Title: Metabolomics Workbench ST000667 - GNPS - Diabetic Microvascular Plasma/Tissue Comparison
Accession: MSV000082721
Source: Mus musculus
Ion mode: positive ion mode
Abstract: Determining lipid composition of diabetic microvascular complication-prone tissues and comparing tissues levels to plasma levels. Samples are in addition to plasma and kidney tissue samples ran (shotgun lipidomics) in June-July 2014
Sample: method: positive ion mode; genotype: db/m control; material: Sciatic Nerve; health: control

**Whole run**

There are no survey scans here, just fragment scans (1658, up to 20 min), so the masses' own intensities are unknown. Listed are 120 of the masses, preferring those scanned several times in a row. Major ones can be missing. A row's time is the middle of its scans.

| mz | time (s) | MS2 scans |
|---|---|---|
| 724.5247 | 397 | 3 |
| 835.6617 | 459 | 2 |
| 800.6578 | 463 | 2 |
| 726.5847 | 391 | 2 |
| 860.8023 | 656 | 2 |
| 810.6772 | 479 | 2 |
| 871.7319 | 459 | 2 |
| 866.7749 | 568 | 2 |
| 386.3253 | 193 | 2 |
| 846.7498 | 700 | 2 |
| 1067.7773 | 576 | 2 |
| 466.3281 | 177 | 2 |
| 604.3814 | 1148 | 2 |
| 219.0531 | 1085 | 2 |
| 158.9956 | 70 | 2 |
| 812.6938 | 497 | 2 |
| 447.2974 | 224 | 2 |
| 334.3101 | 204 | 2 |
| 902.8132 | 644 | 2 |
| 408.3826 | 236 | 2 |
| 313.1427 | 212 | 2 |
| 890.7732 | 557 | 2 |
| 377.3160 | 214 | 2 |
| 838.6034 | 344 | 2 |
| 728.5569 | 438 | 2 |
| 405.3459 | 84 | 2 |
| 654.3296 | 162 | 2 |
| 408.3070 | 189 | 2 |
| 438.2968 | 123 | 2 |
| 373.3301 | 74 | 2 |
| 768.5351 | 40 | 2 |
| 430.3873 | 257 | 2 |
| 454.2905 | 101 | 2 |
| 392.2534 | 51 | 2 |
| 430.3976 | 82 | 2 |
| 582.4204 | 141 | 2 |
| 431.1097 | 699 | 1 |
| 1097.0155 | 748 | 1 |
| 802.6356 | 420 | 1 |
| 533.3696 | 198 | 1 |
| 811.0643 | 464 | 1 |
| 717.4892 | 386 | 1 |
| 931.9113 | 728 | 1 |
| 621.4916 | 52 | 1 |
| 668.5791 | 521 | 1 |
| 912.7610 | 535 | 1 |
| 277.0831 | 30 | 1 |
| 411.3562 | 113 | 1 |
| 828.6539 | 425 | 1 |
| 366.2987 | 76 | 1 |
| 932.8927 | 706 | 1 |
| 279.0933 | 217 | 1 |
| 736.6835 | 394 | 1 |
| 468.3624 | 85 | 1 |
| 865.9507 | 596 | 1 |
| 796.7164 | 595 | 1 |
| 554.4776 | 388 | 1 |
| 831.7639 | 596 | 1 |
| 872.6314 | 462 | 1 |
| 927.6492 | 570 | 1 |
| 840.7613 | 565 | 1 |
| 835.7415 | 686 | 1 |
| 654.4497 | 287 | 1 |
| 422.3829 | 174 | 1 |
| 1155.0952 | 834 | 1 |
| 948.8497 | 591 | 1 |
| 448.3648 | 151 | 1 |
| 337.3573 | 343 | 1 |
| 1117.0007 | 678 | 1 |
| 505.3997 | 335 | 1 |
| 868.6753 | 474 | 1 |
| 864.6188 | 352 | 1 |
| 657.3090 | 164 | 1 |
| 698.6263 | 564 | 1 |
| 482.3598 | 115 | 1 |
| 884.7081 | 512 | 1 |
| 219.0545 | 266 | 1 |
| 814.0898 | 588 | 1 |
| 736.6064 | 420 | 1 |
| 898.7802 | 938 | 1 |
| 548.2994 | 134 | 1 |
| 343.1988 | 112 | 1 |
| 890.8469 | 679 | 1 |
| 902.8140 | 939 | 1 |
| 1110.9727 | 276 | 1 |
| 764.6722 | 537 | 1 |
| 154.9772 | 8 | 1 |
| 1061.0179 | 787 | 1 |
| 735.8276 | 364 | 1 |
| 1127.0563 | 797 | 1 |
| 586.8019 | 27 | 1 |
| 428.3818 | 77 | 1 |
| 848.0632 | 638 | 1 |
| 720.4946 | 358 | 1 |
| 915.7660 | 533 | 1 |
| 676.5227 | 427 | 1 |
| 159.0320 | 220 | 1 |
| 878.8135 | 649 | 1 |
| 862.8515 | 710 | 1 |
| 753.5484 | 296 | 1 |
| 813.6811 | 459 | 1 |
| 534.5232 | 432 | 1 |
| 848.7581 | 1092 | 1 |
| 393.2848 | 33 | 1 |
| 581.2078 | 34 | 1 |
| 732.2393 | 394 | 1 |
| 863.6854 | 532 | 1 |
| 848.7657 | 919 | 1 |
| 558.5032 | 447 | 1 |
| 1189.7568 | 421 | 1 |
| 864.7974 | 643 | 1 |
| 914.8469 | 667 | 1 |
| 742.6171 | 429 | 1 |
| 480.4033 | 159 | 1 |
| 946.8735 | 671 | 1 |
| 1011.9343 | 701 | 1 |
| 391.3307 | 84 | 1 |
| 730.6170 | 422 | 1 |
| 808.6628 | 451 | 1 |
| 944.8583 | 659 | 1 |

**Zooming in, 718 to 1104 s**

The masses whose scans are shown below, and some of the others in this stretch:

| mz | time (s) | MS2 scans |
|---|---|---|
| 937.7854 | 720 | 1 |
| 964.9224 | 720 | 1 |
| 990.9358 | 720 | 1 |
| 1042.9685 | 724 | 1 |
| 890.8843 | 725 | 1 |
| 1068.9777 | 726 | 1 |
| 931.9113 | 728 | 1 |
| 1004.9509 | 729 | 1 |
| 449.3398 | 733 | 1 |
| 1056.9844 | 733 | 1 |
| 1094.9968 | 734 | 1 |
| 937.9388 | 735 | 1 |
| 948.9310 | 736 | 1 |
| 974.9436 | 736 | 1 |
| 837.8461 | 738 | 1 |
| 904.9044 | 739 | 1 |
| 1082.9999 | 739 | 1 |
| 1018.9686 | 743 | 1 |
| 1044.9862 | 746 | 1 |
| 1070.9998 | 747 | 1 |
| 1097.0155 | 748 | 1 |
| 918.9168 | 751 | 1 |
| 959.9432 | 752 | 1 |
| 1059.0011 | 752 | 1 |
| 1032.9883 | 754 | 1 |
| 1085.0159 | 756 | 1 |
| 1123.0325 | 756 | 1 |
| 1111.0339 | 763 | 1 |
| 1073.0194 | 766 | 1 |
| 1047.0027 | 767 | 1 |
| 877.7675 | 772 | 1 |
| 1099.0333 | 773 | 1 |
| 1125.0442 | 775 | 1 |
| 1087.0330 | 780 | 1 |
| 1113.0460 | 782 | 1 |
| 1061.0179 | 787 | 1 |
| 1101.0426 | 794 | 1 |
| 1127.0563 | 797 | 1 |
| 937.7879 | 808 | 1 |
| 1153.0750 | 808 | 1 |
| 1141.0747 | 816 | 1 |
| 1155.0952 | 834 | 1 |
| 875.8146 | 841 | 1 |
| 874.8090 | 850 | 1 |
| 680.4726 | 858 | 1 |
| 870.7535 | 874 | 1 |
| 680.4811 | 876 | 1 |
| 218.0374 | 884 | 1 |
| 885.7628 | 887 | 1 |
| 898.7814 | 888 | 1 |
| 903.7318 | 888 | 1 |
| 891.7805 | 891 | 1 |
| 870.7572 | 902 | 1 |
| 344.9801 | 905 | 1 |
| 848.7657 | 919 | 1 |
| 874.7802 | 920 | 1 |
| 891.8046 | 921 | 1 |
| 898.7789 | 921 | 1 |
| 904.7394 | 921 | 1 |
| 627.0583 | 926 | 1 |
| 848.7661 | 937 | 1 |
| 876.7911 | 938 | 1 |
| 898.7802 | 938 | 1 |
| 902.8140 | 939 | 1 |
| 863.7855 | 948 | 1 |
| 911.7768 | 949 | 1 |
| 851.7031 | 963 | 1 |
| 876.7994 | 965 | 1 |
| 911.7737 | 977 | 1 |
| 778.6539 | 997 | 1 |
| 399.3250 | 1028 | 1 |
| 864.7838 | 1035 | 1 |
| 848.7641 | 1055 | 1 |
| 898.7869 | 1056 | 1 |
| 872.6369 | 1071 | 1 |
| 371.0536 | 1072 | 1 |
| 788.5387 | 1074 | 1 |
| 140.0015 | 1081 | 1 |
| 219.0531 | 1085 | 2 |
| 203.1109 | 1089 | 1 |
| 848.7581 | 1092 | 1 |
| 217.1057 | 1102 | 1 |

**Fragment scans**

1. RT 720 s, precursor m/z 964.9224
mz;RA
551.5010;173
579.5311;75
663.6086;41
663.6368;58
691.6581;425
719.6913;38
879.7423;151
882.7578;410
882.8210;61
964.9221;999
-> [M+NH4]+ of TG 58:0, C61H118O6 (rule-based lipid annotation). Sum composition; the individual chains are not resolved.
Peak assignments:
- 551.5010 = C35H67O4+
- 579.5311 = C37H71O4+
- 691.6581 = C45H87O4+
- 719.6913 = C47H91O4+
- 964.9221 = C61H122NO6+ (precursor)

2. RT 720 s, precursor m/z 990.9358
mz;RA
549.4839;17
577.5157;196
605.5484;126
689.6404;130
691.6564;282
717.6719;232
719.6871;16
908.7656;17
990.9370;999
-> Level 3: TG 60:1 | C63H120O6 | [M+NH4]+. Sum composition; the individual chains are not resolved.
Peak assignments:
- 577.5157 = C37H69O4+
- 605.5484 = C39H73O4+
- 689.6404 = C45H85O4+
- 691.6564 = C45H87O4+
- 717.6719 = C47H89O4+
- 719.6871 = C47H91O4+
- 990.9370 = C63H124NO6+ (precursor)

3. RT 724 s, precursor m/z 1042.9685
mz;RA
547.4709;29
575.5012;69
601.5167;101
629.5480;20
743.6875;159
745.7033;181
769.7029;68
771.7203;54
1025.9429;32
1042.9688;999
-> Ion formula probably C67H128NO6+.
Peak assignments:
- 575.5012 = C37H67O4+
- 601.5167 = C39H69O4+
- 629.5480 = C41H73O4+
- 743.6875 = C49H91O4+
- 745.7033 = C49H93O4+
- 769.7029 = C51H93O4+
- 771.7203 = C51H95O4+
- 1025.9429 = C67H125O6+ loss of NH3
- 1042.9688 = C67H128NO6+ (precursor)

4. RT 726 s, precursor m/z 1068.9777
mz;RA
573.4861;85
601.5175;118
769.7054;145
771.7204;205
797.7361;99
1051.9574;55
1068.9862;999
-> C69H130NO6+; most likely C69H126O6 as [M+NH4]+. No structure assigned. Confidence 0.98. Class: Glycerolipids.
Peak assignments:
- 601.5175 = C39H69O4+
- 769.7054 = C51H93O4+
- 771.7204 = C51H95O4+
- 797.7361 = C53H97O4+
- 1051.9574 = C69H127O6+ loss of NH3
- 1068.9862 = C69H130NO6+ (precursor)

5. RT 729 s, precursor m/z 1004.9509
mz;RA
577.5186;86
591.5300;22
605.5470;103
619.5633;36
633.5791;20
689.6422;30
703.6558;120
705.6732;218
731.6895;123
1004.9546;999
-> [M+NH4]+ of TG 61:1, C64H122O6 (rule-based lipid annotation).
Peak assignments:
- 577.5186 = C37H69O4+
- 605.5470 = C39H73O4+
- 619.5633 = C40H75O4+
- 633.5791 = C41H77O4+
- 689.6422 = C45H85O4+
- 703.6558 = C46H87O4+
- 705.6732 = C46H89O4+
- 731.6895 = C48H91O4+
- 1004.9546 = C64H126NO6+ (precursor)

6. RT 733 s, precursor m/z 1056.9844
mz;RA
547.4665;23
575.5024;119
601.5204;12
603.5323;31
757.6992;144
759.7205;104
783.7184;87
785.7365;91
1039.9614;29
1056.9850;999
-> Composition C68H130NO6+; not identified further. Confidence 0.98.
Peak assignments:
- 601.5204 = C39H69O4+
- 603.5323 = C39H71O4+
- 757.6992 = C49H91NO4+•
- 759.7205 = C50H95O4+
- 783.7184 = C52H95O4+
- 785.7365 = C52H97O4+
- 1039.9614 = C68H127O6+ loss of NH3
- 1056.9850 = C68H130NO6+ (precursor)

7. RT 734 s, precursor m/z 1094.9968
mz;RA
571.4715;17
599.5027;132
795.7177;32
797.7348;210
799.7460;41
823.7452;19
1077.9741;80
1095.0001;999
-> Ion formula probably C71H132NO6+.
Peak assignments:
- 795.7177 = C53H95O4+
- 797.7348 = C53H97O4+
- 799.7460 = C52H97NO4+•
- 1077.9741 = C71H129O6+ loss of NH3
- 1095.0001 = C71H132NO6+ (precursor)

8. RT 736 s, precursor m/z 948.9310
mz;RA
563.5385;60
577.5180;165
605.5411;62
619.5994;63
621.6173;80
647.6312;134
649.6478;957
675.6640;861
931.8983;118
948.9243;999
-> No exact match. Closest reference: TG O-58:2 ([M+NH4]+ 946.9161), shifted by +2.0157 (+H2). Ion C61H122NO5+, neutral C61H118O5. Likely change: two more hydrogens (a reduced form). The formula is firmer than the structure.
Peak assignments:
- 563.5385 = C37H71O3+
- 619.5994 = C41H79O3+
- 621.6173 = C41H81O3+
- 647.6312 = C43H83O3+
- 675.6640 = C45H87O3+
- 948.9243 = C61H122NO5+ (precursor)

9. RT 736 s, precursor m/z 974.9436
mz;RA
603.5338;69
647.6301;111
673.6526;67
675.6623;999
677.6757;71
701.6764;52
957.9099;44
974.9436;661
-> Ion formula probably C63H124NO5+.
Peak assignments:
- 647.6301 = C43H83O3+
- 673.6526 = C45H85O3+
- 675.6623 = C45H87O3+
- 701.6764 = C47H89O3+
- 974.9436 = C63H124NO5+ (precursor)

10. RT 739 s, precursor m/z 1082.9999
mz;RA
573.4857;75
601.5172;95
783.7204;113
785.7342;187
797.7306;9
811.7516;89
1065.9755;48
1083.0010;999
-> Ion formula probably C70H132NO6+. Confidence 0.58.
Peak assignments:
- 601.5172 = C39H69O4+
- 783.7204 = C52H95O4+
- 785.7342 = C52H97O4+
- 811.7516 = C54H99O4+
- 1065.9755 = C70H129O6+ loss of NH3
- 1083.0010 = C70H132NO6+ (precursor)

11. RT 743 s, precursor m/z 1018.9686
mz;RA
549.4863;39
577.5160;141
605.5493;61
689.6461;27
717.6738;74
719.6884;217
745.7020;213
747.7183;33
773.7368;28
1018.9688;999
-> triacylglycerol; TG 62:1; C65H124O6; [M+NH4]+. Only the total of carbons and double bonds is known.
Peak assignments:
- 577.5160 = C37H69O4+
- 605.5493 = C39H73O4+
- 689.6461 = C45H85O4+
- 717.6738 = C47H89O4+
- 719.6884 = C47H91O4+
- 745.7020 = C49H93O4+
- 747.7183 = C49H95O4+
- 773.7368 = C51H97O4+
- 1018.9688 = C65H128NO6+ (precursor)

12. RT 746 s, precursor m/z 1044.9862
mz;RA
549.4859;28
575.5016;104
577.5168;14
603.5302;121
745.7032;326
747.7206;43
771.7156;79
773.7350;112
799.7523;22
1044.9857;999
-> Ion formula probably C67H130NO6+.
Peak assignments:
- 575.5016 = C37H67O4+
- 577.5168 = C37H69O4+
- 745.7032 = C49H93O4+
- 747.7206 = C49H95O4+
- 773.7350 = C51H97O4+
- 799.7523 = C53H99O4+
- 1044.9857 = C67H130NO6+ (precursor)

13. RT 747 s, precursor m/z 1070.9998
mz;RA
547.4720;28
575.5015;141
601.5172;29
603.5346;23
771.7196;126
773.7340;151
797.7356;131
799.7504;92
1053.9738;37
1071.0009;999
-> Ion formula probably C69H132NO6+.
Peak assignments:
- 601.5172 = C39H69O4+
- 603.5346 = C39H71O4+
- 771.7196 = C51H95O4+
- 773.7340 = C51H97O4+
- 797.7356 = C53H97O4+
- 799.7504 = C53H99O4+
- 1053.9738 = C69H129O6+ loss of NH3
- 1071.0009 = C69H132NO6+ (precursor)

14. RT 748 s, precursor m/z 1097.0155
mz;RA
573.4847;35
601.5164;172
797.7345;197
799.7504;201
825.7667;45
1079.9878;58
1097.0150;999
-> C71H134NO6+; most likely C71H130O6 as [M+NH4]+. No structure assigned. Confidence 0.98. Class: Glycerolipids.
Peak assignments:
- 797.7345 = C53H97O4+
- 799.7504 = C53H99O4+
- 825.7667 = C55H101O4+
- 1079.9878 = C71H131O6+ loss of NH3
- 1097.0150 = C71H134NO6+ (precursor)

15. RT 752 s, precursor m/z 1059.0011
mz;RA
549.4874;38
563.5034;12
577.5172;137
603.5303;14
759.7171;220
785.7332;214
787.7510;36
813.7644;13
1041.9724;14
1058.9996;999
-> Ion formula probably C68H132NO6+.

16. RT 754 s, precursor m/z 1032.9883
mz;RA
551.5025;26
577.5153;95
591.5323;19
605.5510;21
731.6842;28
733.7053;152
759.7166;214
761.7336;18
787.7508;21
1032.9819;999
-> Composition C66H130NO6+; not identified further. Confidence 0.92.
Peak assignments:
- 577.5153 = C37H69O4+
- 591.5323 = C38H71O4+
- 605.5510 = C39H73O4+
- 733.7053 = C48H93O4+
- 761.7336 = C50H97O4+
- 787.7508 = C52H99O4+
- 1032.9819 = C66H130NO6+ (precursor)

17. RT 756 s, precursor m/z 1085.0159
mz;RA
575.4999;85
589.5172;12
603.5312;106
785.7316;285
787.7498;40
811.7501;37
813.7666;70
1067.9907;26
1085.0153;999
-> Ion formula probably C70H134NO6+.

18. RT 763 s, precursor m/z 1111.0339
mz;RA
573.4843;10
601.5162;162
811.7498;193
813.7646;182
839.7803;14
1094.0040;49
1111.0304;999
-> Ion formula probably C72H136NO6+.
Peak assignments:
- 811.7498 = C54H99O4+
- 813.7646 = C54H101O4+
- 839.7803 = C56H103O4+
- 1094.0040 = C72H133O6+ loss of NH3
- 1111.0304 = C72H136NO6+ (precursor)

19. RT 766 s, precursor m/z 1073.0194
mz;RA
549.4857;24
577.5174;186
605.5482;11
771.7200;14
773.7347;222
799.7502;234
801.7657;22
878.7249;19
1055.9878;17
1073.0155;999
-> Ion formula probably C69H134NO6+.
Peak assignments:
- 605.5482 = C39H73O4+
- 771.7200 = C51H95O4+
- 773.7347 = C51H97O4+
- 799.7502 = C53H99O4+
- 801.7657 = C53H101O4+
- 1055.9878 = C69H131O6+ loss of NH3
- 1073.0155 = C69H134NO6+ (precursor)

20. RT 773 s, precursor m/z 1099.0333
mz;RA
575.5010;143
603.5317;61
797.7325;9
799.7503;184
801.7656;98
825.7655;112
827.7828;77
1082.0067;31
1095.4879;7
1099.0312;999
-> C71H136NO6+; most likely C71H132O6 as [M+NH4]+. No structure assigned. Confidence 0.99. Class: Glycerolipids.
Peak assignments:
- 799.7503 = C53H99O4+
- 801.7656 = C53H101O4+
- 825.7655 = C55H101O4+
- 827.7828 = C55H103O4+
- 1082.0067 = C71H133O6+ loss of NH3
- 1099.0312 = C71H136NO6+ (precursor)

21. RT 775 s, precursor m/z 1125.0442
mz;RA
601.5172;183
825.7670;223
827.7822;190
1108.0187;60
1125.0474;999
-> Ion formula probably C73H138NO6+.
Peak assignments:
- 825.7670 = C55H101O4+
- 827.7822 = C55H103O4+
- 1108.0187 = C73H135O6+ loss of NH3
- 1125.0474 = C73H138NO6+ (precursor)

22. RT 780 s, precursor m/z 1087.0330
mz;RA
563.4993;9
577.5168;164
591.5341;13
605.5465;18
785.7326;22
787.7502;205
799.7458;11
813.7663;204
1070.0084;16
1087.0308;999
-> C70H136NO6+; most likely C70H132O6 as [M+NH4]+. No structure assigned. Confidence 0.83. Class: Glycerolipids.
Peak assignments:
- 605.5465 = C39H73O4+
- 787.7502 = C52H99O4+
- 813.7663 = C54H101O4+
- 1070.0084 = C70H133O6+ loss of NH3
- 1087.0308 = C70H136NO6+ (precursor)

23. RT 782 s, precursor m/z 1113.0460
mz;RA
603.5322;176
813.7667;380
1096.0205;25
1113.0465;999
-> C72H138NO6+; most likely C72H134O6 as [M+NH4]+. No structure assigned. Confidence 0.99. Class: Glycerolipids.
Peak assignments:
- 813.7667 = C54H101O4+
- 1096.0205 = C72H135O6+ loss of NH3
- 1113.0465 = C72H138NO6+ (precursor)

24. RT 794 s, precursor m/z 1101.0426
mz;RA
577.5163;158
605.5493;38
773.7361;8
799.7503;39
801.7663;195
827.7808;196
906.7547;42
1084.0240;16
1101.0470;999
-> Ion formula probably C71H138NO6+.
Peak assignments:
- 773.7361 = C51H97O4+
- 799.7503 = C53H99O4+
- 801.7663 = C53H101O4+
- 827.7808 = C55H103O4+
- 1084.0240 = C71H135O6+ loss of NH3
- 1101.0470 = C71H138NO6+ (precursor)

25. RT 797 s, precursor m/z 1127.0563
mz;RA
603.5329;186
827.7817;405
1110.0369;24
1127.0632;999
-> Ion formula probably C73H140NO6+.
Peak assignments:
- 827.7817 = C55H103O4+
- 1110.0369 = C73H137O6+ loss of NH3
- 1127.0632 = C73H140NO6+ (precursor)

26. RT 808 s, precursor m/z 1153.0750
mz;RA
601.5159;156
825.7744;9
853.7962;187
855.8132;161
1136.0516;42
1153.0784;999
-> Ion formula probably C75H142NO6+.
Peak assignments:
- 825.7744 = C55H101O4+
- 853.7962 = C57H105O4+
- 855.8132 = C57H107O4+
- 1136.0516 = C75H139O6+ loss of NH3
- 1153.0784 = C75H142NO6+ (precursor)

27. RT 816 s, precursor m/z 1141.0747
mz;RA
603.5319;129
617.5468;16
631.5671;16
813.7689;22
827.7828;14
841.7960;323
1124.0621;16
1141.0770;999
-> Ion formula probably C74H142NO6+.
Peak assignments:
- 631.5671 = C41H75O4+
- 813.7689 = C54H101O4+
- 827.7828 = C55H103O4+
- 841.7960 = C56H105O4+
- 1124.0621 = C74H139O6+ loss of NH3
- 1141.0770 = C74H142NO6+ (precursor)

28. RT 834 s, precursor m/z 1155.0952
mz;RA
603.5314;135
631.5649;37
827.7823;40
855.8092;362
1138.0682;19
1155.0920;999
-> Composition C75H144NO6+; not identified further. Confidence 0.97. Class: Glycerolipids.
Peak assignments:
- 827.7823 = C55H103O4+
- 855.8092 = C56H105NO4+•
- 1138.0682 = C75H141O6+ loss of NH3
- 1155.0920 = C75H144NO6+ (precursor)

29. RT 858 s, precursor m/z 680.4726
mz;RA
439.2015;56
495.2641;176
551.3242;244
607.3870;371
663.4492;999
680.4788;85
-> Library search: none. Ranked ion formulas (unconfirmed): C35H70NO9S+ 0.37. Neutral losses: NH3 to 663.4492.

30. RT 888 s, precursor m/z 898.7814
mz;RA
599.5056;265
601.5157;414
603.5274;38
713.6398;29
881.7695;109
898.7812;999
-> Lipid: TG 54:5 (C57H100O6, [M+NH4]+). Sum composition; the individual chains are not resolved.
Peak assignments:
- 599.5056 = C39H67O4+
- 601.5157 = C39H69O4+
- 713.6398 = C47H85O4+ loss of C10H19NO2
- 898.7812 = C57H104NO6+ (precursor)

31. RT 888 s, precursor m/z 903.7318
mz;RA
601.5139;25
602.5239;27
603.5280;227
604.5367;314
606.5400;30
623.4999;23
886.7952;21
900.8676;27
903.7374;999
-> Elutes with scan 30, and the two masses fit one molecule, C57H100O6, as [M+NH4]+ there and [M+Na]+ here. The ion is then C57H100NaO6+.
Peak assignments:
- 601.5139 = C37H70NaO4+
- 903.7374 = C57H100NaO6+ (precursor)

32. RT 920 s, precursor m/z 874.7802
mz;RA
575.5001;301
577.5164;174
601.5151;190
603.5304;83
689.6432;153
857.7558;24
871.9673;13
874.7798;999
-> triacylglycerol; TG 52:3; C55H100O6; [M+NH4]+. Sum composition; the individual chains are not resolved.
Peak assignments:
- 575.5001 = C37H67O4+
- 577.5164 = C37H69O4+
- 601.5151 = C39H69O4+
- 689.6432 = C45H85O4+ loss of C10H19NO2
- 857.7558 = C55H101O6+ loss of NH3
- 874.7798 = C55H104NO6+ (precursor)

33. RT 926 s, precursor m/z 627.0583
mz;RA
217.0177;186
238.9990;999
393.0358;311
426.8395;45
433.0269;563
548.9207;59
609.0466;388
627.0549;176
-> Ion C17H21F2N2O21+; neutral C17H20F2N2O21, RDBE 8; structure open.
Peak assignments:
- 609.0466 = C17H19F2N2O20+ loss of H2O
- 627.0549 = C17H21F2N2O21+ (precursor)

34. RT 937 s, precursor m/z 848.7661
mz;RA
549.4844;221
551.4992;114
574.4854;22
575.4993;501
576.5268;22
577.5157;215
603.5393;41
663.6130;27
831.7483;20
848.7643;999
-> Lipid: TG 50:2 (C53H98O6, [M+NH4]+). Sum composition; the individual chains are not resolved.
Peak assignments:
- 549.4844 = C35H65O4+
- 577.5157 = C37H69O4+
- 831.7483 = C53H99O6+ loss of NH3
- 848.7643 = C53H102NO6+ (precursor)

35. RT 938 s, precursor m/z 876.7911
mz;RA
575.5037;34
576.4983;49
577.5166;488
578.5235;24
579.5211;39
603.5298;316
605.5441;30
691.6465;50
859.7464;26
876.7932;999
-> Ion formula probably C55H104NO6+.

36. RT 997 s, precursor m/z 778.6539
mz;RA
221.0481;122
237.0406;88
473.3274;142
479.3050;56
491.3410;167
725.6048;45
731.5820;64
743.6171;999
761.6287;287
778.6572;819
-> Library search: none. Formula: undetermined. Neutral losses: NH3 to 761.6287, H2O + NH3 to 743.6171.

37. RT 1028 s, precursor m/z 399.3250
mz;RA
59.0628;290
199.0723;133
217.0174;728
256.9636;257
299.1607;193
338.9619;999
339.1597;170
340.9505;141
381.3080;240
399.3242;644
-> Ion formula probably C27H43O2+. This spectrum alone may not be enough to confirm it. Much of the strong signal is not assigned to this ion.

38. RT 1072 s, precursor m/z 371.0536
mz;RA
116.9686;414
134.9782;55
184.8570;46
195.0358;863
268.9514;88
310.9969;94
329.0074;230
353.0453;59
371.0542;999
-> Reads as metal adduct ion. Confidence 0.78.

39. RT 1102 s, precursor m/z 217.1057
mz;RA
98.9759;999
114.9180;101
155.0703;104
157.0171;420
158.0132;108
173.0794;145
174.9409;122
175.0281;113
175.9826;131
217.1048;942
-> Ion formula probably C10H17O5+. This spectrum alone may not be enough to confirm it.

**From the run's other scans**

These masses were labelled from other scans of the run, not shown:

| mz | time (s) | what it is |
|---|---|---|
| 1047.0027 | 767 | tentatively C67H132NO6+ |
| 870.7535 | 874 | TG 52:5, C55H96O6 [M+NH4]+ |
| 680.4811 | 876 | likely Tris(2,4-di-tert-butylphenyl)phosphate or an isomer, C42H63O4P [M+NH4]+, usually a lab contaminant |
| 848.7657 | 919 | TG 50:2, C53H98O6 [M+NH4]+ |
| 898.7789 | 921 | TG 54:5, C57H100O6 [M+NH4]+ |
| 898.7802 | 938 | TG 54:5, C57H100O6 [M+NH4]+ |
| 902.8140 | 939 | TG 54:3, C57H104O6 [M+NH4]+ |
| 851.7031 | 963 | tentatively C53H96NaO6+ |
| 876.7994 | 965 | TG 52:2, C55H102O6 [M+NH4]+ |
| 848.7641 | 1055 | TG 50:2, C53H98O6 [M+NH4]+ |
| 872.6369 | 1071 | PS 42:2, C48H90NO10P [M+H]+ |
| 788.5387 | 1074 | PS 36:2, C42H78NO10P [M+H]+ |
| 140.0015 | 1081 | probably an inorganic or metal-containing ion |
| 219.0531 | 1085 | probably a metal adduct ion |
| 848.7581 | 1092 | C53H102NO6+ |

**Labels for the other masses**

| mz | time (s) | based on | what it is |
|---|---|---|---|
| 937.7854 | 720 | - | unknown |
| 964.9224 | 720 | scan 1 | TG 58:0, C61H118O6 [M+NH4]+ |
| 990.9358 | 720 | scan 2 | TG 60:1, C63H120O6 [M+NH4]+ |
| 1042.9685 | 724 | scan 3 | tentatively C67H128NO6+ |
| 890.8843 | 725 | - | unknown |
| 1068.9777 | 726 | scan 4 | probably C69H126O6 [M+NH4]+ |
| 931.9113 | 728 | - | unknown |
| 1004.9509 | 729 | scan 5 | TG 61:1, C64H122O6 [M+NH4]+ |
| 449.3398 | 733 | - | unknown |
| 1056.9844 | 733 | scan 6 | C68H130NO6+ |
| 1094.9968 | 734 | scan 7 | tentatively C71H132NO6+ |
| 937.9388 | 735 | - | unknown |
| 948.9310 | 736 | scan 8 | probably C61H118O5 [M+NH4]+ |
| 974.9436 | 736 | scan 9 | tentatively C63H124NO5+ |
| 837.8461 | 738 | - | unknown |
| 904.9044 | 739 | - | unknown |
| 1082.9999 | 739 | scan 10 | tentatively C70H132NO6+ |
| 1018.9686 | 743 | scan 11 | TG 62:1, C65H124O6 [M+NH4]+ |
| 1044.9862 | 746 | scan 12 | tentatively C67H130NO6+ |
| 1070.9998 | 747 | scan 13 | tentatively C69H132NO6+ |
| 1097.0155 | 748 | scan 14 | probably C71H130O6 [M+NH4]+ |
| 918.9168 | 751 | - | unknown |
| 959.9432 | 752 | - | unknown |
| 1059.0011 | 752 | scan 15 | tentatively C68H132NO6+ |
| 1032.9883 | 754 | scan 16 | C66H130NO6+ |
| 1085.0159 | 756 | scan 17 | tentatively C70H134NO6+ |
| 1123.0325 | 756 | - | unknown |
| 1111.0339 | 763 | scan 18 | tentatively C72H136NO6+ |
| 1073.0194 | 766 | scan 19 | tentatively C69H134NO6+ |
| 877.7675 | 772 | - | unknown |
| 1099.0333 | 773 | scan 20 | probably C71H132O6 [M+NH4]+ |
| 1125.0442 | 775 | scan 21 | tentatively C73H138NO6+ |
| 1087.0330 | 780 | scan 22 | probably C70H132O6 [M+NH4]+ |
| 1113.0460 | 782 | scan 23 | probably C72H134O6 [M+NH4]+ |
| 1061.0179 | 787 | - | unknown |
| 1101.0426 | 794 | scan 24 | tentatively C71H138NO6+ |
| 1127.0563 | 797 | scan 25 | tentatively C73H140NO6+ |
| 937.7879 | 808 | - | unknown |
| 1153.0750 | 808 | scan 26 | tentatively C75H142NO6+ |
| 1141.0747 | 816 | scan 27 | tentatively C74H142NO6+ |
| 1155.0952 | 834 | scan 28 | C75H144NO6+ |
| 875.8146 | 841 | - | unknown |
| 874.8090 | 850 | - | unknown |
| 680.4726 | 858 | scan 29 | unknown |
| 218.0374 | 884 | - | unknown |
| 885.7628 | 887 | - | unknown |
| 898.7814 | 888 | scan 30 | TG 54:5, C57H100O6 [M+NH4]+ |
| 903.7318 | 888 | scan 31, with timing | probably [M+Na]+ of the molecule that gives 898.7814 (TG 54:5) |
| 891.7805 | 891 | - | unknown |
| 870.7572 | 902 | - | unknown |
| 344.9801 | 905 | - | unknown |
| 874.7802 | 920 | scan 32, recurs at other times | TG 52:3, C55H100O6 [M+NH4]+ (perhaps background, or a peak's tail) |
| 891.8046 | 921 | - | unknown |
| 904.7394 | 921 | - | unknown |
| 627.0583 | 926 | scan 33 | C17H21F2N2O21+ |
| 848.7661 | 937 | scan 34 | TG 50:2, C53H98O6 [M+NH4]+ |
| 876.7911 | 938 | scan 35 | perhaps an isotope peak of C55H104NO6+ |
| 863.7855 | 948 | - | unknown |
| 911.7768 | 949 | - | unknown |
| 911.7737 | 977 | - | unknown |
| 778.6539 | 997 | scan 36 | unknown |
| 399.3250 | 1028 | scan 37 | tentatively C27H43O2+ (the spectrum may be mixed) |
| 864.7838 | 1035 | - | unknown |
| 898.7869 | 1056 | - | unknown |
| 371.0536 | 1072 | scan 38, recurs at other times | probably a metal adduct ion (perhaps background, or a peak's tail) |
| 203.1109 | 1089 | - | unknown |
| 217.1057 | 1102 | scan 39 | tentatively C10H17O5+ |

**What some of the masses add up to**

- At 888 s, 2 masses probably come from one molecule, TG 54:5 (C57H100O6): 898.7814 [M+NH4]+ and 903.7318 [M+Na]+.